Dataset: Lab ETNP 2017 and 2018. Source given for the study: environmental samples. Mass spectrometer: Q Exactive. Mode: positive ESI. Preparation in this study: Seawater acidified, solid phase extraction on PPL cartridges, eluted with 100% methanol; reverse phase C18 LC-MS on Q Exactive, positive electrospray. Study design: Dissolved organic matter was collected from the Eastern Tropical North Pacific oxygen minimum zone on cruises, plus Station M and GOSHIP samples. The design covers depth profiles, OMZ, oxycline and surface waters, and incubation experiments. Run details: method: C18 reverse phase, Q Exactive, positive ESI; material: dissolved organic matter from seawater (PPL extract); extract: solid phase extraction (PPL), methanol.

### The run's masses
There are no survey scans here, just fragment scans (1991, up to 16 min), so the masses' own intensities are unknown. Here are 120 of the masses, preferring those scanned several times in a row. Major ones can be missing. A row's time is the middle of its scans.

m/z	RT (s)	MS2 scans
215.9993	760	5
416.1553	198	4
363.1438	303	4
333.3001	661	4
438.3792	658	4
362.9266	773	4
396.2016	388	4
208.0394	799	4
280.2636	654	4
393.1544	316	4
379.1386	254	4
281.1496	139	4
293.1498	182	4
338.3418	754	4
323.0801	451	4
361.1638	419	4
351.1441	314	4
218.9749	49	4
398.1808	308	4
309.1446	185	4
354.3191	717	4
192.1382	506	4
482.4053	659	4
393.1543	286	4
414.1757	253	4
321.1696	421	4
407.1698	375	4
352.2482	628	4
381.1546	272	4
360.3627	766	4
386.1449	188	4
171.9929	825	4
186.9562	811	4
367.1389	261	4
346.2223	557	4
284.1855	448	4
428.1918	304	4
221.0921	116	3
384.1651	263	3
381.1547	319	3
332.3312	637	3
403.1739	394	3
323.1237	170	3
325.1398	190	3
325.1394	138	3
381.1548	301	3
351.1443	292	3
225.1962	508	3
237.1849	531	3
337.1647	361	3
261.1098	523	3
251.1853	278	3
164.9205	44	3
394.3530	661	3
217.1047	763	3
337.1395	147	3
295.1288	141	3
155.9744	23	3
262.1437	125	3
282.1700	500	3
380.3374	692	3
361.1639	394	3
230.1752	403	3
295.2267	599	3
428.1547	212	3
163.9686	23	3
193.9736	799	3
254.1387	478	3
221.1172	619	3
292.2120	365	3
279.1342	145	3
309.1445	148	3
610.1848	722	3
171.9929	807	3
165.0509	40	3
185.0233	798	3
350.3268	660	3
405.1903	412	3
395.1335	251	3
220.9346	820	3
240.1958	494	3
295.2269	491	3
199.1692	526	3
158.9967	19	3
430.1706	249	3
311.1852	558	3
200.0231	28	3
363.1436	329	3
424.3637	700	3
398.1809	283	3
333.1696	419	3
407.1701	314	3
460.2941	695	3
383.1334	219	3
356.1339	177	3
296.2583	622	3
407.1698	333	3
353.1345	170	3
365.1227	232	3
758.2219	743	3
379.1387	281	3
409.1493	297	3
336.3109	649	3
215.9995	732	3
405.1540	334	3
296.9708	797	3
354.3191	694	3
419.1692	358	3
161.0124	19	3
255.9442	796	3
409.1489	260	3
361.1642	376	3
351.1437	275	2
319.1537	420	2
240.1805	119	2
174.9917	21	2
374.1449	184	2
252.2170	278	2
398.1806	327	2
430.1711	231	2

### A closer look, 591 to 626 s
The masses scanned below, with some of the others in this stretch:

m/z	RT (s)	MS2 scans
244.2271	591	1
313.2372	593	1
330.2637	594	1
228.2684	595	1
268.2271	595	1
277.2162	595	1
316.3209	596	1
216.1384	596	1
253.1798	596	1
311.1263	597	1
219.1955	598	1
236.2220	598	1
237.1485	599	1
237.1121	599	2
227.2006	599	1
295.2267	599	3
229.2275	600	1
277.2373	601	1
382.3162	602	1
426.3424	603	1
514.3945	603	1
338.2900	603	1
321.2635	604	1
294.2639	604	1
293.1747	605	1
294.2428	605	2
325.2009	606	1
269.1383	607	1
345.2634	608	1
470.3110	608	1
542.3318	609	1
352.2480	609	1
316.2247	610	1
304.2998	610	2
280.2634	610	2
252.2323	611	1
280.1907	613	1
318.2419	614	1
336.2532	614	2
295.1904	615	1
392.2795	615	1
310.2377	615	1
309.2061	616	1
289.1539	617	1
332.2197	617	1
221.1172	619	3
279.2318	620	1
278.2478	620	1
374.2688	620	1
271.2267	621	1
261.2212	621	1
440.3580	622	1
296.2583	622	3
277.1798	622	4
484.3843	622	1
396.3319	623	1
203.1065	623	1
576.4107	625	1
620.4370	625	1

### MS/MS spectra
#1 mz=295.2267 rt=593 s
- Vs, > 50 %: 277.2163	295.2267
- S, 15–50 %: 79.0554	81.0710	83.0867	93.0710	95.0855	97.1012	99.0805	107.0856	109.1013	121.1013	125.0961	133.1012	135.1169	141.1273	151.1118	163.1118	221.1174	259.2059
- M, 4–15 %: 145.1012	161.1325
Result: Composition C18H31O3+; not identified further.
Assigned peaks: 295.2267 = C18H31O3+ (precursor); 277.2163 = C18H29O2+; 259.2059 = C18H27O+; 163.1118 = C11H15O+; 161.1325 = C12H17+; 151.1118 = C10H15O+; 145.1012 = C11H13+; 141.1273 = C9H17O+; 135.1169 = C10H15+; 133.1012 = C10H13+; 125.0961 = C8H13O+; 121.1013 = C9H13+; 109.1013 = C8H13+; 107.0856 = C8H11+; 99.0805 = C6H11O+; 97.1012 = C7H13+; 95.0855 = C7H11+

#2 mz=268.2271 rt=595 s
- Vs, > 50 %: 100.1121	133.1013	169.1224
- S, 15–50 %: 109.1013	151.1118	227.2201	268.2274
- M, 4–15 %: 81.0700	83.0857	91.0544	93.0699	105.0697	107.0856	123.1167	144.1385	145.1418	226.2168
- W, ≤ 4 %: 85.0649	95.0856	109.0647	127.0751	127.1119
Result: Composition C16H30NO2+; not identified further.
Assigned peaks: 268.2274 = C16H30NO2+ (precursor); 226.2168 = C14H28NO+; 169.1224 = C10H17O2+; 151.1118 = C10H15O+; 144.1385 = C8H18NO+; 133.1013 = C10H13+; 123.1167 = C9H15+; 109.1013 = C8H13+; 107.0856 = C8H11+; 105.0697 = C8H9+; 100.1121 = C6H14N+; 93.0699 = C7H9+; 91.0544 = C7H7+; 83.0857 = C6H11+; 81.0700 = C6H9+

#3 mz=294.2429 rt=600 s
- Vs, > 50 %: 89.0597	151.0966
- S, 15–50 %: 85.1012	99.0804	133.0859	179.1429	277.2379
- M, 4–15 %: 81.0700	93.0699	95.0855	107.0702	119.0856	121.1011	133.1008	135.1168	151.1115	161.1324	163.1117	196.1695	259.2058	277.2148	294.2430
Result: Composition C18H32NO2+; not identified further.
Assigned peaks: 294.2430 = C18H32NO2+ (precursor); 259.2058 = C18H27O+; 196.1695 = C12H22NO+; 179.1429 = C12H19O+; 163.1117 = C11H15O+; 161.1324 = C12H17+; 151.1115 = C10H15O+; 135.1168 = C10H15+; 133.1008 = C10H13+; 121.1011 = C9H13+; 119.0856 = C9H11+; 99.0804 = C6H11O+; 95.0855 = C7H11+; 93.0699 = C7H9+; 85.1012 = C6H13+; 81.0700 = C6H9+

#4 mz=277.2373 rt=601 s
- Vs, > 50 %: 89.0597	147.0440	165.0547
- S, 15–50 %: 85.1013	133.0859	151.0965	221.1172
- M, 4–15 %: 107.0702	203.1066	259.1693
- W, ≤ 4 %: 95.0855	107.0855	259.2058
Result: Tentatively 2-[2-(2-nonoxyethoxy)ethoxy]ethanol, CCCCCCCCCOCCOCCOCCO (C15H32O4, [M+H]+).

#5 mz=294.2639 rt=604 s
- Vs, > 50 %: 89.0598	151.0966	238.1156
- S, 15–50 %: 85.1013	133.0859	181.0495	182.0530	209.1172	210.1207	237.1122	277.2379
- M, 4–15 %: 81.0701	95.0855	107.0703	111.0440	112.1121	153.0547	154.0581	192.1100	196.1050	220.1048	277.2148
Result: Appears at about the same time as scan 4, and together they fit one molecule, C15H32O4, as [M+H]+ there and [M+NH4]+ here. Tentatively 2-[2-(2-nonoxyethoxy)ethoxy]ethanol, CCCCCCCCCOCCOCCOCCO (C15H32O4, [M+NH4]+).
Chance of each structure for C15H32O4 [M+NH4]+: 2-[2-(2-nonoxyethoxy)ethoxy]ethanol, CCCCCCCCCOCCOCCOCCO (0.56); 2-[2-[2-(7-methyloctoxy)ethoxy]ethoxy]ethanol, CC(C)CCCCCCOCCOCCOCCO (0.03); none of these (0.41)
Assigned peaks: 277.2379 = C15H33O4+; 151.0966 = C6H15O4+; 107.0703 = C4H11O3+; 95.0855 = C7H11+; 85.1013 = C6H13+; 81.0701 = C6H9+

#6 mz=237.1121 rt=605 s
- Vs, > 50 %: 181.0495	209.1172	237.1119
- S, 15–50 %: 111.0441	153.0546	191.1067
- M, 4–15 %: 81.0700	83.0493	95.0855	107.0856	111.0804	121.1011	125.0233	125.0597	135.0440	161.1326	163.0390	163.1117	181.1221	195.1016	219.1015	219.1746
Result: Composition C13H17O4+; not identified further.
Assigned peaks: 237.1119 = C13H17O4+ (precursor); 219.1015 = C13H15O3+; 209.1172 = C12H17O3+; 195.1016 = C11H15O3+; 191.1067 = C12H15O2+; 181.1221 = C11H17O2+; 181.0495 = C9H9O4+; 163.1117 = C11H15O+; 163.0390 = C9H7O3+; 153.0546 = C8H9O3+; 135.0440 = C8H7O2+; 125.0597 = C7H9O2+; 125.0233 = C6H5O3+; 121.1011 = C9H13+; 111.0804 = C7H11O+; 111.0441 = C6H7O2+; 107.0856 = C8H11+; 95.0855 = C7H11+; 83.0493 = C5H7O+; 81.0700 = C6H9+

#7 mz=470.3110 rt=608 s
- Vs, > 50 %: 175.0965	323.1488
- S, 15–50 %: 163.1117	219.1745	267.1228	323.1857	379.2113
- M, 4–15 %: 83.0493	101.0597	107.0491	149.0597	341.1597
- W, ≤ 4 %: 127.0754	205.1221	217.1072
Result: Likely formula C25H40O7 ([M+NH4]+, ion C25H44NO7+).
Chance of each structure for C25H40O7 [M+NH4]+: CCC(=O)OCC(CO)(CO)COC(=O)CCc1cc(C(C)(C)C)c(O)c(C(C)(C)C)c1 (in silico) (0.20); none of these (0.80)
Assigned peaks: 341.1597 = C17H25O7+; 323.1857 = C18H27O5+; 267.1228 = C14H19O5+; 219.1745 = C15H23O+; 175.0965 = C8H15O4+; 163.1117 = C11H15O+; 149.0597 = C9H9O2+; 107.0491 = C7H7O+; 101.0597 = C5H9O2+; 83.0493 = C5H7O+

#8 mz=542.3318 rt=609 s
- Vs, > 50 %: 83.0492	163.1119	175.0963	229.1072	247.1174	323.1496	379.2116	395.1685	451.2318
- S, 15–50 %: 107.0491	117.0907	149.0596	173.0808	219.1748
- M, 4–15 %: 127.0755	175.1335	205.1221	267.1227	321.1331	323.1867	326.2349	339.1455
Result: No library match. Formula: undetermined. Low-mass fragments fit 173.0808 C8H13O4+, 163.1119 C11H15O+, 127.0755 C7H11O2+, 117.0907 C6H13O2+, 107.0491 C7H7O+, 83.0492 C5H7O+.

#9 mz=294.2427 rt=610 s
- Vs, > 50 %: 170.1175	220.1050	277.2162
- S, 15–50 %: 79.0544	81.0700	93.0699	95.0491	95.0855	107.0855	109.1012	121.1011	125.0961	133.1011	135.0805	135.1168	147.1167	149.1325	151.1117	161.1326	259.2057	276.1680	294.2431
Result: Tentatively the lipid FA 18:3;O amide (C18H31NO2, [M+H]+).
Assigned peaks: 294.2431 = C18H32NO2+ (precursor); 277.2162 = C18H29O2+; 259.2057 = C18H27O+; 170.1175 = C9H16NO2+; 161.1326 = C12H17+; 151.1117 = C10H15O+; 149.1325 = C11H17+; 147.1167 = C11H15+; 135.1168 = C10H15+; 135.0805 = C9H11O+; 133.1011 = C10H13+; 125.0961 = C8H13O+; 121.1011 = C9H13+; 109.1012 = C8H13+; 107.0855 = C8H11+; 95.0855 = C7H11+; 95.0491 = C6H7O+; 93.0699 = C7H9+; 81.0700 = C6H9+; 79.0544 = C6H7+

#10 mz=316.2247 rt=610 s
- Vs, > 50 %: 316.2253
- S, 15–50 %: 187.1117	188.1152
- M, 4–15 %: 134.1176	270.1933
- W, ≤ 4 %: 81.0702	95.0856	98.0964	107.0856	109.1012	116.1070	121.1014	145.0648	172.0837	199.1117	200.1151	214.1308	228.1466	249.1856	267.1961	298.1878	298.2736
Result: Appears at about the same time as scan 9, and the two masses fit one molecule, C18H31NO2, as [M+H]+ there and [M+Na]+ here. That would make the ion C18H31NNaO2+.

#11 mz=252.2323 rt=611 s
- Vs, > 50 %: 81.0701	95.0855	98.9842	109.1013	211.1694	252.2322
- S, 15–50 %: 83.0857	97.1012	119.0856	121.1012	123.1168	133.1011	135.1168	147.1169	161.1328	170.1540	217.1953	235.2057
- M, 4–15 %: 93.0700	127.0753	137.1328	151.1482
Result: Composition C16H30NO+; not identified further.
Assigned peaks: 252.2322 = C16H30NO+ (precursor); 235.2057 = C16H27O+; 217.1953 = C16H25+; 170.1540 = C10H20NO+; 151.1482 = C11H19+; 137.1328 = C10H17+; 135.1168 = C10H15+; 133.1011 = C10H13+; 123.1168 = C9H15+; 121.1012 = C9H13+; 119.0856 = C9H11+; 109.1013 = C8H13+; 97.1012 = C7H13+; 95.0855 = C7H11+; 93.0700 = C7H9+; 83.0857 = C6H11+; 81.0701 = C6H9+

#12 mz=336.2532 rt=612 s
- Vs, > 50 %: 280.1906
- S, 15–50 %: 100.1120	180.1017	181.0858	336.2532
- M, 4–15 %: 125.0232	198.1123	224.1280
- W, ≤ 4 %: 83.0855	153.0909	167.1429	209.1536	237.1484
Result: Likely formula C20H33NO3 ([M+H]+, ion C20H34NO3+).
Assigned peaks: 336.2532 = C20H34NO3+ (precursor); 280.1906 = C16H26NO3+; 224.1280 = C12H18NO3+; 198.1123 = C10H16NO3+; 181.0858 = C10H13O3+; 180.1017 = C10H14NO2+; 125.0232 = C6H5O3+; 100.1120 = C6H14N+

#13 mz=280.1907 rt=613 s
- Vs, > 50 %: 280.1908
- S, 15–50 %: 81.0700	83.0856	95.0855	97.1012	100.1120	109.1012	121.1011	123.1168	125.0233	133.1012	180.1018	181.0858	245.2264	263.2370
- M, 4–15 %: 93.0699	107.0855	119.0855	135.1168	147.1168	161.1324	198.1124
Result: Composition C16H26NO3+; not identified further.
Assigned peaks: 280.1908 = C16H26NO3+ (precursor); 198.1124 = C10H16NO3+; 181.0858 = C10H13O3+; 180.1018 = C10H14NO2+; 161.1324 = C12H17+; 147.1168 = C11H15+; 135.1168 = C10H15+; 133.1012 = C10H13+; 125.0233 = C6H5O3+; 123.1168 = C9H15+; 121.1011 = C9H13+; 119.0855 = C9H11+; 109.1012 = C8H13+; 107.0855 = C8H11+; 100.1120 = C6H14N+; 97.1012 = C7H13+; 95.0855 = C7H11+; 93.0699 = C7H9+; 83.0856 = C6H11+; 81.0700 = C6H9+

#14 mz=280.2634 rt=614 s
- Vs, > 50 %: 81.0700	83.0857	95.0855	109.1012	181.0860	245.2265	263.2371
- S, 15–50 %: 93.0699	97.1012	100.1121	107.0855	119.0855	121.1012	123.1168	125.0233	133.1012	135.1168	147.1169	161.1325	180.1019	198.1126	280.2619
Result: Composition C18H34NO+; not identified further. Likely class: Fatty Acyls.
Assigned peaks: 280.2619 = C18H34NO+ (precursor); 263.2371 = C18H31O+; 245.2265 = C18H29+; 147.1169 = C11H15+; 135.1168 = C10H15+; 133.1012 = C10H13+; 123.1168 = C9H15+; 121.1012 = C9H13+; 119.0855 = C9H11+; 109.1012 = C8H13+; 107.0855 = C8H11+; 100.1121 = C6H14N+; 97.1012 = C7H13+; 95.0855 = C7H11+; 93.0699 = C7H9+; 83.0857 = C6H11+; 81.0700 = C6H9+

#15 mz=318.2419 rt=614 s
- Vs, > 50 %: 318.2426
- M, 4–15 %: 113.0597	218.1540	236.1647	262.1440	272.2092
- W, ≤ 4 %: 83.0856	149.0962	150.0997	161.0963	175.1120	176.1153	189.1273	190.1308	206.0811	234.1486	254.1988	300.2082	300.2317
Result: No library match. Formula: undetermined. Low-mass fragments fit 149.0962 C10H13O+, 113.0597 C6H9O2+, 83.0856 C6H11+.

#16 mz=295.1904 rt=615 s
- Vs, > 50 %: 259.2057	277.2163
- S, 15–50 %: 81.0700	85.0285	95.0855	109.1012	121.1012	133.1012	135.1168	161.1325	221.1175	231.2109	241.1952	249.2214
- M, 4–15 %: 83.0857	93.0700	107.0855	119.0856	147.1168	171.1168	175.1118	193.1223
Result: Composition C17H27O4+; not identified further.
Assigned peaks: 221.1175 = C13H17O3+; 193.1223 = C12H17O2+; 175.1118 = C12H15O+; 161.1325 = C12H17+; 147.1168 = C11H15+; 135.1168 = C10H15+; 133.1012 = C10H13+; 121.1012 = C9H13+; 119.0856 = C9H11+; 109.1012 = C8H13+; 107.0855 = C8H11+; 95.0855 = C7H11+; 93.0700 = C7H9+; 85.0285 = C4H5O2+; 83.0857 = C6H11+; 81.0700 = C6H9+

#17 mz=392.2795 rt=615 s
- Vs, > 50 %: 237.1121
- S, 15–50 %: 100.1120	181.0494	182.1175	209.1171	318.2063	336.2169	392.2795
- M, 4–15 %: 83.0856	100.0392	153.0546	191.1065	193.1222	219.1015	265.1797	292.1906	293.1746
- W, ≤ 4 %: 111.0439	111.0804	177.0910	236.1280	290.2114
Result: Likely formula C23H37NO4 ([M+H]+, ion C23H38NO4+).
Assigned peaks: 392.2795 = C23H38NO4+ (precursor); 336.2169 = C19H30NO4+; 318.2063 = C19H28NO3+; 293.1746 = C17H25O4+; 292.1906 = C17H26NO3+; 265.1797 = C16H25O3+; 237.1121 = C13H17O4+; 219.1015 = C13H15O3+; 209.1171 = C12H17O3+; 193.1222 = C12H17O2+; 191.1065 = C12H15O2+; 182.1175 = C10H16NO2+; 181.0494 = C9H9O4+; 153.0546 = C8H9O3+; 100.1120 = C6H14N+; 100.0392 = C4H6NO2+; 83.0856 = C6H11+

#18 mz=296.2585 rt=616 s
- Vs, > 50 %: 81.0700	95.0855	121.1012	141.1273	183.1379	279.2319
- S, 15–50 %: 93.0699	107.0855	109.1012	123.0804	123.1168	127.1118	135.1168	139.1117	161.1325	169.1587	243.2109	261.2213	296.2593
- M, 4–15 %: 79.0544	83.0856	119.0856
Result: Composition C18H34NO2+; not identified further.
Assigned peaks: 296.2593 = C18H34NO2+ (precursor); 279.2319 = C18H31O2+; 261.2213 = C18H29O+; 243.2109 = C18H27+; 183.1379 = C11H19O2+; 169.1587 = C11H21O+; 161.1325 = C12H17+; 141.1273 = C9H17O+; 139.1117 = C9H15O+; 135.1168 = C10H15+; 127.1118 = C8H15O+; 123.1168 = C9H15+; 123.0804 = C8H11O+; 121.1012 = C9H13+; 119.0856 = C9H11+; 109.1012 = C8H13+; 107.0855 = C8H11+; 95.0855 = C7H11+; 93.0699 = C7H9+; 83.0856 = C6H11+; 81.0700 = C6H9+; 79.0544 = C6H7+

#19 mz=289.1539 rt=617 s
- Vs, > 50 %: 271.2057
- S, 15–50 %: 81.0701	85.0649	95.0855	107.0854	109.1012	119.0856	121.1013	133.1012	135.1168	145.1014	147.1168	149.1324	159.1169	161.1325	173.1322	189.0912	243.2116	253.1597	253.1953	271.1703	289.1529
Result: Ion formula probably C12H27NaO4P+. This scan alone may not settle the call.

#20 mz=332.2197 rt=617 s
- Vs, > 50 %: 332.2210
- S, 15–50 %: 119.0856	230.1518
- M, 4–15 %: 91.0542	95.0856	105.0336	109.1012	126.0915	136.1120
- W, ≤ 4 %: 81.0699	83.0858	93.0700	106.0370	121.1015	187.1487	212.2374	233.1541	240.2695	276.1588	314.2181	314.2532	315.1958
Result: Likely formula C18H31NO3 ([M+Na]+, ion C18H31NNaO3+). This ion alone may not settle the call.
Assigned peaks: 332.2210 = C18H31NNaO3+ (precursor); 233.1541 = C15H21O2+; 230.1518 = C13H21NNaO+; 212.2374 = C14H30N+; 187.1487 = C14H19+; 136.1120 = C9H14N+; 126.0915 = C7H12NO+; 121.1015 = C9H13+; 119.0856 = C9H11+; 109.1012 = C8H13+; 105.0336 = C7H5O+; 95.0856 = C7H11+; 93.0700 = C7H9+; 91.0542 = C7H7+; 83.0858 = C6H11+; 81.0699 = C6H9+

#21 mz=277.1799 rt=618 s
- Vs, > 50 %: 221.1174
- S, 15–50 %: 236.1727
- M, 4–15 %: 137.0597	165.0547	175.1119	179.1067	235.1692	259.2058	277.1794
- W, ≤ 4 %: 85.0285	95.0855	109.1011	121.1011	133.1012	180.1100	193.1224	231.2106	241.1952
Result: Composition C17H25O3+; not identified further.
Assigned peaks: 277.1794 = C17H25O3+ (precursor); 235.1692 = C15H23O2+; 221.1174 = C13H17O3+; 179.1067 = C11H15O2+; 175.1119 = C12H15O+; 165.0547 = C9H9O3+; 137.0597 = C8H9O2+

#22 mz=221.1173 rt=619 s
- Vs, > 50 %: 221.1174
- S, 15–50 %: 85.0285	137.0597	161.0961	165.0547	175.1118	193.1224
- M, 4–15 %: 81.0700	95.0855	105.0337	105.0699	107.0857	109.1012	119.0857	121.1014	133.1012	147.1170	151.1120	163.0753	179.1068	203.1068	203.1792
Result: Composition C13H17O3+; not identified further.
Assigned peaks: 221.1174 = C13H17O3+ (precursor); 203.1068 = C13H15O2+; 193.1224 = C12H17O2+; 179.1068 = C11H15O2+; 175.1118 = C12H15O+; 165.0547 = C9H9O3+; 163.0753 = C10H11O2+; 161.0961 = C11H13O+; 151.1120 = C10H15O+; 147.1170 = C11H15+; 137.0597 = C8H9O2+; 133.1012 = C10H13+; 121.1014 = C9H13+; 119.0857 = C9H11+; 109.1012 = C8H13+; 107.0857 = C8H11+; 105.0699 = C8H9+; 105.0337 = C7H5O+; 95.0855 = C7H11+; 85.0285 = C4H5O2+; 81.0700 = C6H9+

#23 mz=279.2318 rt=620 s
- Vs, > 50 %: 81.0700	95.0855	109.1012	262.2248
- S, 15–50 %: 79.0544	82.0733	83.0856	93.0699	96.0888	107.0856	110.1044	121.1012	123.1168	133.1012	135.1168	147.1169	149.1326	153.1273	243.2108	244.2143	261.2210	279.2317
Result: Composition C18H31O2+; not identified further.
Assigned peaks: 279.2317 = C18H31O2+ (precursor); 261.2210 = C18H29O+; 243.2108 = C18H27+; 153.1273 = C10H17O+; 149.1326 = C11H17+; 147.1169 = C11H15+; 135.1168 = C10H15+; 133.1012 = C10H13+; 123.1168 = C9H15+; 121.1012 = C9H13+; 109.1012 = C8H13+; 107.0856 = C8H11+; 95.0855 = C7H11+; 93.0699 = C7H9+; 83.0856 = C6H11+; 81.0700 = C6H9+; 79.0544 = C6H7+

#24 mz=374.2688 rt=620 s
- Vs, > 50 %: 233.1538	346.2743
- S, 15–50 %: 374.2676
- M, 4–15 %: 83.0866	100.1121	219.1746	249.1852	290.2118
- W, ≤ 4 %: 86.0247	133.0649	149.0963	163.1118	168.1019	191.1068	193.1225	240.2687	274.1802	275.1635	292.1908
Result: Composition C23H36NO3+; not identified further.
Assigned peaks: 374.2676 = C23H36NO3+ (precursor); 346.2743 = C22H36NO2+; 290.2118 = C18H28NO2+; 249.1852 = C16H25O2+; 233.1538 = C15H21O2+; 219.1746 = C15H23O+; 100.1121 = C6H14N+

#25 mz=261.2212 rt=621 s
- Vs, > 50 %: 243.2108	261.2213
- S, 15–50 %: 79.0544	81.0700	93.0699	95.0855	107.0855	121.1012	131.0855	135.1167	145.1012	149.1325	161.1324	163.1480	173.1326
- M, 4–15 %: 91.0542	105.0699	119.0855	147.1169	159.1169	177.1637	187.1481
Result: Composition C18H29O+; not identified further.
Assigned peaks: 261.2213 = C18H29O+ (precursor); 243.2108 = C18H27+; 187.1481 = C14H19+; 177.1637 = C13H21+; 173.1326 = C13H17+; 163.1480 = C12H19+; 161.1324 = C12H17+; 159.1169 = C12H15+; 149.1325 = C11H17+; 147.1169 = C11H15+; 145.1012 = C11H13+; 135.1167 = C10H15+; 131.0855 = C10H11+; 121.1012 = C9H13+; 119.0855 = C9H11+; 107.0855 = C8H11+; 105.0699 = C8H9+; 95.0855 = C7H11+; 93.0699 = C7H9+; 91.0542 = C7H7+; 81.0700 = C6H9+; 79.0544 = C6H7+

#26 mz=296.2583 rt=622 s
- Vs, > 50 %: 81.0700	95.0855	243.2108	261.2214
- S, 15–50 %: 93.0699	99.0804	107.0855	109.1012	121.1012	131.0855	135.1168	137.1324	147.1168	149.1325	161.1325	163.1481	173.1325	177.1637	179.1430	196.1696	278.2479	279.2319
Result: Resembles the [M+H]+ spectrum of FA 18:3 (m/z 279.2319); the precursor differs by +H3N. Ion formula C18H34NO2+. The formula is firmer than the structure.
Assigned peaks: 279.2319 = C18H31O2+; 278.2479 = C18H32NO+; 261.2214 = C18H29O+; 243.2108 = C18H27+; 196.1696 = C12H22NO+; 179.1430 = C12H19O+; 163.1481 = C12H19+; 161.1325 = C12H17+; 149.1325 = C11H17+; 147.1168 = C11H15+; 137.1324 = C10H17+; 135.1168 = C10H15+; 131.0855 = C10H11+; 121.1012 = C9H13+; 109.1012 = C8H13+; 107.0855 = C8H11+; 99.0804 = C6H11O+; 95.0855 = C7H11+; 93.0699 = C7H9+; 81.0700 = C6H9+

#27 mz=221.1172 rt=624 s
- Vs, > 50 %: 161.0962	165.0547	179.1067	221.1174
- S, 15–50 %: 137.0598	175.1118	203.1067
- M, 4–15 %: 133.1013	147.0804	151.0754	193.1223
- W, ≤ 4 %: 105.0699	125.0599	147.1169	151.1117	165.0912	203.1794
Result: Composition C13H17O3+; not identified further.
Assigned peaks: 221.1174 = C13H17O3+ (precursor); 203.1067 = C13H15O2+; 193.1223 = C12H17O2+; 179.1067 = C11H15O2+; 175.1118 = C12H15O+; 165.0547 = C9H9O3+; 161.0962 = C11H13O+; 151.0754 = C9H11O2+; 147.0804 = C10H11O+; 137.0598 = C8H9O2+; 133.1013 = C10H13+

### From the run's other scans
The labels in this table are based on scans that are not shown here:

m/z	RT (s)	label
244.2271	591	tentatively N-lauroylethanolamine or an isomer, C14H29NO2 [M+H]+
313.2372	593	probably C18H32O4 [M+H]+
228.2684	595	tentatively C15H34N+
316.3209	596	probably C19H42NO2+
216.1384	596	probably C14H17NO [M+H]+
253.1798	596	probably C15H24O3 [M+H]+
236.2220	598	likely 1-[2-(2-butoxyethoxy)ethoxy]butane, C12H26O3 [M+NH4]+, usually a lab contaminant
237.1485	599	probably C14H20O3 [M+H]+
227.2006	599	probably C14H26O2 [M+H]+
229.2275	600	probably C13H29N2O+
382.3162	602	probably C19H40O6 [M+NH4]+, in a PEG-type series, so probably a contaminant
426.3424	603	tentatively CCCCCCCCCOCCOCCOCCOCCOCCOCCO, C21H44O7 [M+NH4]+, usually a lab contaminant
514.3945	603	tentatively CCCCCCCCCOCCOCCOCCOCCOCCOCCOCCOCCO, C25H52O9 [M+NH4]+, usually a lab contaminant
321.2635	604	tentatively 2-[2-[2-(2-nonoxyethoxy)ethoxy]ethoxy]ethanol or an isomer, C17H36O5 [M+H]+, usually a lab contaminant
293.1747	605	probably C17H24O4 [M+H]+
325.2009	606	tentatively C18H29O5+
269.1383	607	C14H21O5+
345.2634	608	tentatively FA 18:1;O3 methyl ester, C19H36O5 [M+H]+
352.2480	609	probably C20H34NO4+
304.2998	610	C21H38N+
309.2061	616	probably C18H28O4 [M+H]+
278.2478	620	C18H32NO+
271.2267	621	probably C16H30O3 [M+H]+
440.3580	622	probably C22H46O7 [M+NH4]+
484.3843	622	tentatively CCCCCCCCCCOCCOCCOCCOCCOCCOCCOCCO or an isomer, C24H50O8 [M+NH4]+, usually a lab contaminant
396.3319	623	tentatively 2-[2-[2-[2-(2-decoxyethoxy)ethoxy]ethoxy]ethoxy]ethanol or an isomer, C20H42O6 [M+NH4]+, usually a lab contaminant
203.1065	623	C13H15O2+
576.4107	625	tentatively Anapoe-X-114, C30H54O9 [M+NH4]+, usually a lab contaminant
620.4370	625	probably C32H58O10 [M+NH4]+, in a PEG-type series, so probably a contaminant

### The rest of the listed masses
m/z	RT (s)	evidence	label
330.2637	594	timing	probably [M+NH4]+ of the molecule that gives 313.2372 (C18H32O4)
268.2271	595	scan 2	C16H30NO2+
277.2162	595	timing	probably [M+H-2H2O]+ of the molecule that gives 313.2372 (C18H32O4)
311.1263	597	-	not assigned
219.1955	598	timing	probably [M+H]+ of the molecule that gives 236.2220 (likely 1-[2-(2-butoxyethoxy)ethoxy]butane), usually a lab contaminant
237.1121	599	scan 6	C13H17O4+
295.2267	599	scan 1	C18H31O3+
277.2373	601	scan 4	tentatively 2-[2-(2-nonoxyethoxy)ethoxy]ethanol, C15H32O4 [M+H]+, usually a lab contaminant
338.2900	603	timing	probably [M+NH4]+ of the molecule that gives 321.2635 (C17H36O5), usually a lab contaminant
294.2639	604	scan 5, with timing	probably [M+NH4]+ of the molecule that gives 277.2373 (tentatively 2-[2-(2-nonoxyethoxy)ethoxy]ethanol), usually a lab contaminant
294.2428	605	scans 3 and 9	tentatively FA 18:3;O amide, C18H31NO2 [M+H]+
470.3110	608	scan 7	probably C25H40O7 [M+NH4]+
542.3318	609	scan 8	not assigned
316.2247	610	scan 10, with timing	probably [M+Na]+ of the molecule that gives 294.2428 (tentatively FA 18:3;O amide)
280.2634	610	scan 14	C18H34NO+
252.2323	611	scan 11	C16H30NO+
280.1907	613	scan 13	C16H26NO3+
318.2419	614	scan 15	not assigned
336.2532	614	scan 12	probably C20H33NO3 [M+H]+
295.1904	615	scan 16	C17H27O4+
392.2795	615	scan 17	probably C23H37NO4 [M+H]+
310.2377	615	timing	probably [M+H]+ of the molecule that gives 332.2197 (C18H31NO3)
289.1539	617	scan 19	tentatively C12H27NaO4P+
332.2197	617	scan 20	probably C18H31NO3 [M+Na]+
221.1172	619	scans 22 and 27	C13H17O3+
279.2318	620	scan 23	C18H31O2+
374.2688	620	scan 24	C23H36NO3+
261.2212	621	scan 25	C18H29O+
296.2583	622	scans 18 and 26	C18H34NO2+
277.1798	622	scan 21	C17H25O3+

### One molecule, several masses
- At 593 s, 3 masses probably come from one molecule, C18H32O4: 313.2372 [M+H]+, 330.2637 [M+NH4]+ and 277.2162 [M+H-2H2O]+.
- At 598 s, 2 masses probably come from one molecule, likely 1-[2-(2-butoxyethoxy)ethoxy]butane (C12H26O3), usually a lab contaminant: 236.2220 [M+NH4]+ and 219.1955 [M+H]+.
- At 601 s, 2 masses probably come from one molecule, tentatively 2-[2-(2-nonoxyethoxy)ethoxy]ethanol (C15H32O4), usually a lab contaminant: 277.2373 [M+H]+ and 294.2639 [M+NH4]+.
- At 604 s, 2 masses probably come from one molecule, tentatively 2-[2-[2-(2-nonoxyethoxy)ethoxy]ethoxy]ethanol or an isomer (C17H36O5), usually a lab contaminant: 321.2635 [M+H]+ and 338.2900 [M+NH4]+.
- At 605 s, 2 masses probably come from one molecule, tentatively FA 18:3;O amide (C18H31NO2): 294.2428 [M+H]+ and 316.2247 [M+Na]+.
- At 617 s, 2 masses probably come from one molecule, C18H31NO3: 332.2197 [M+Na]+ and 310.2377 [M+H]+.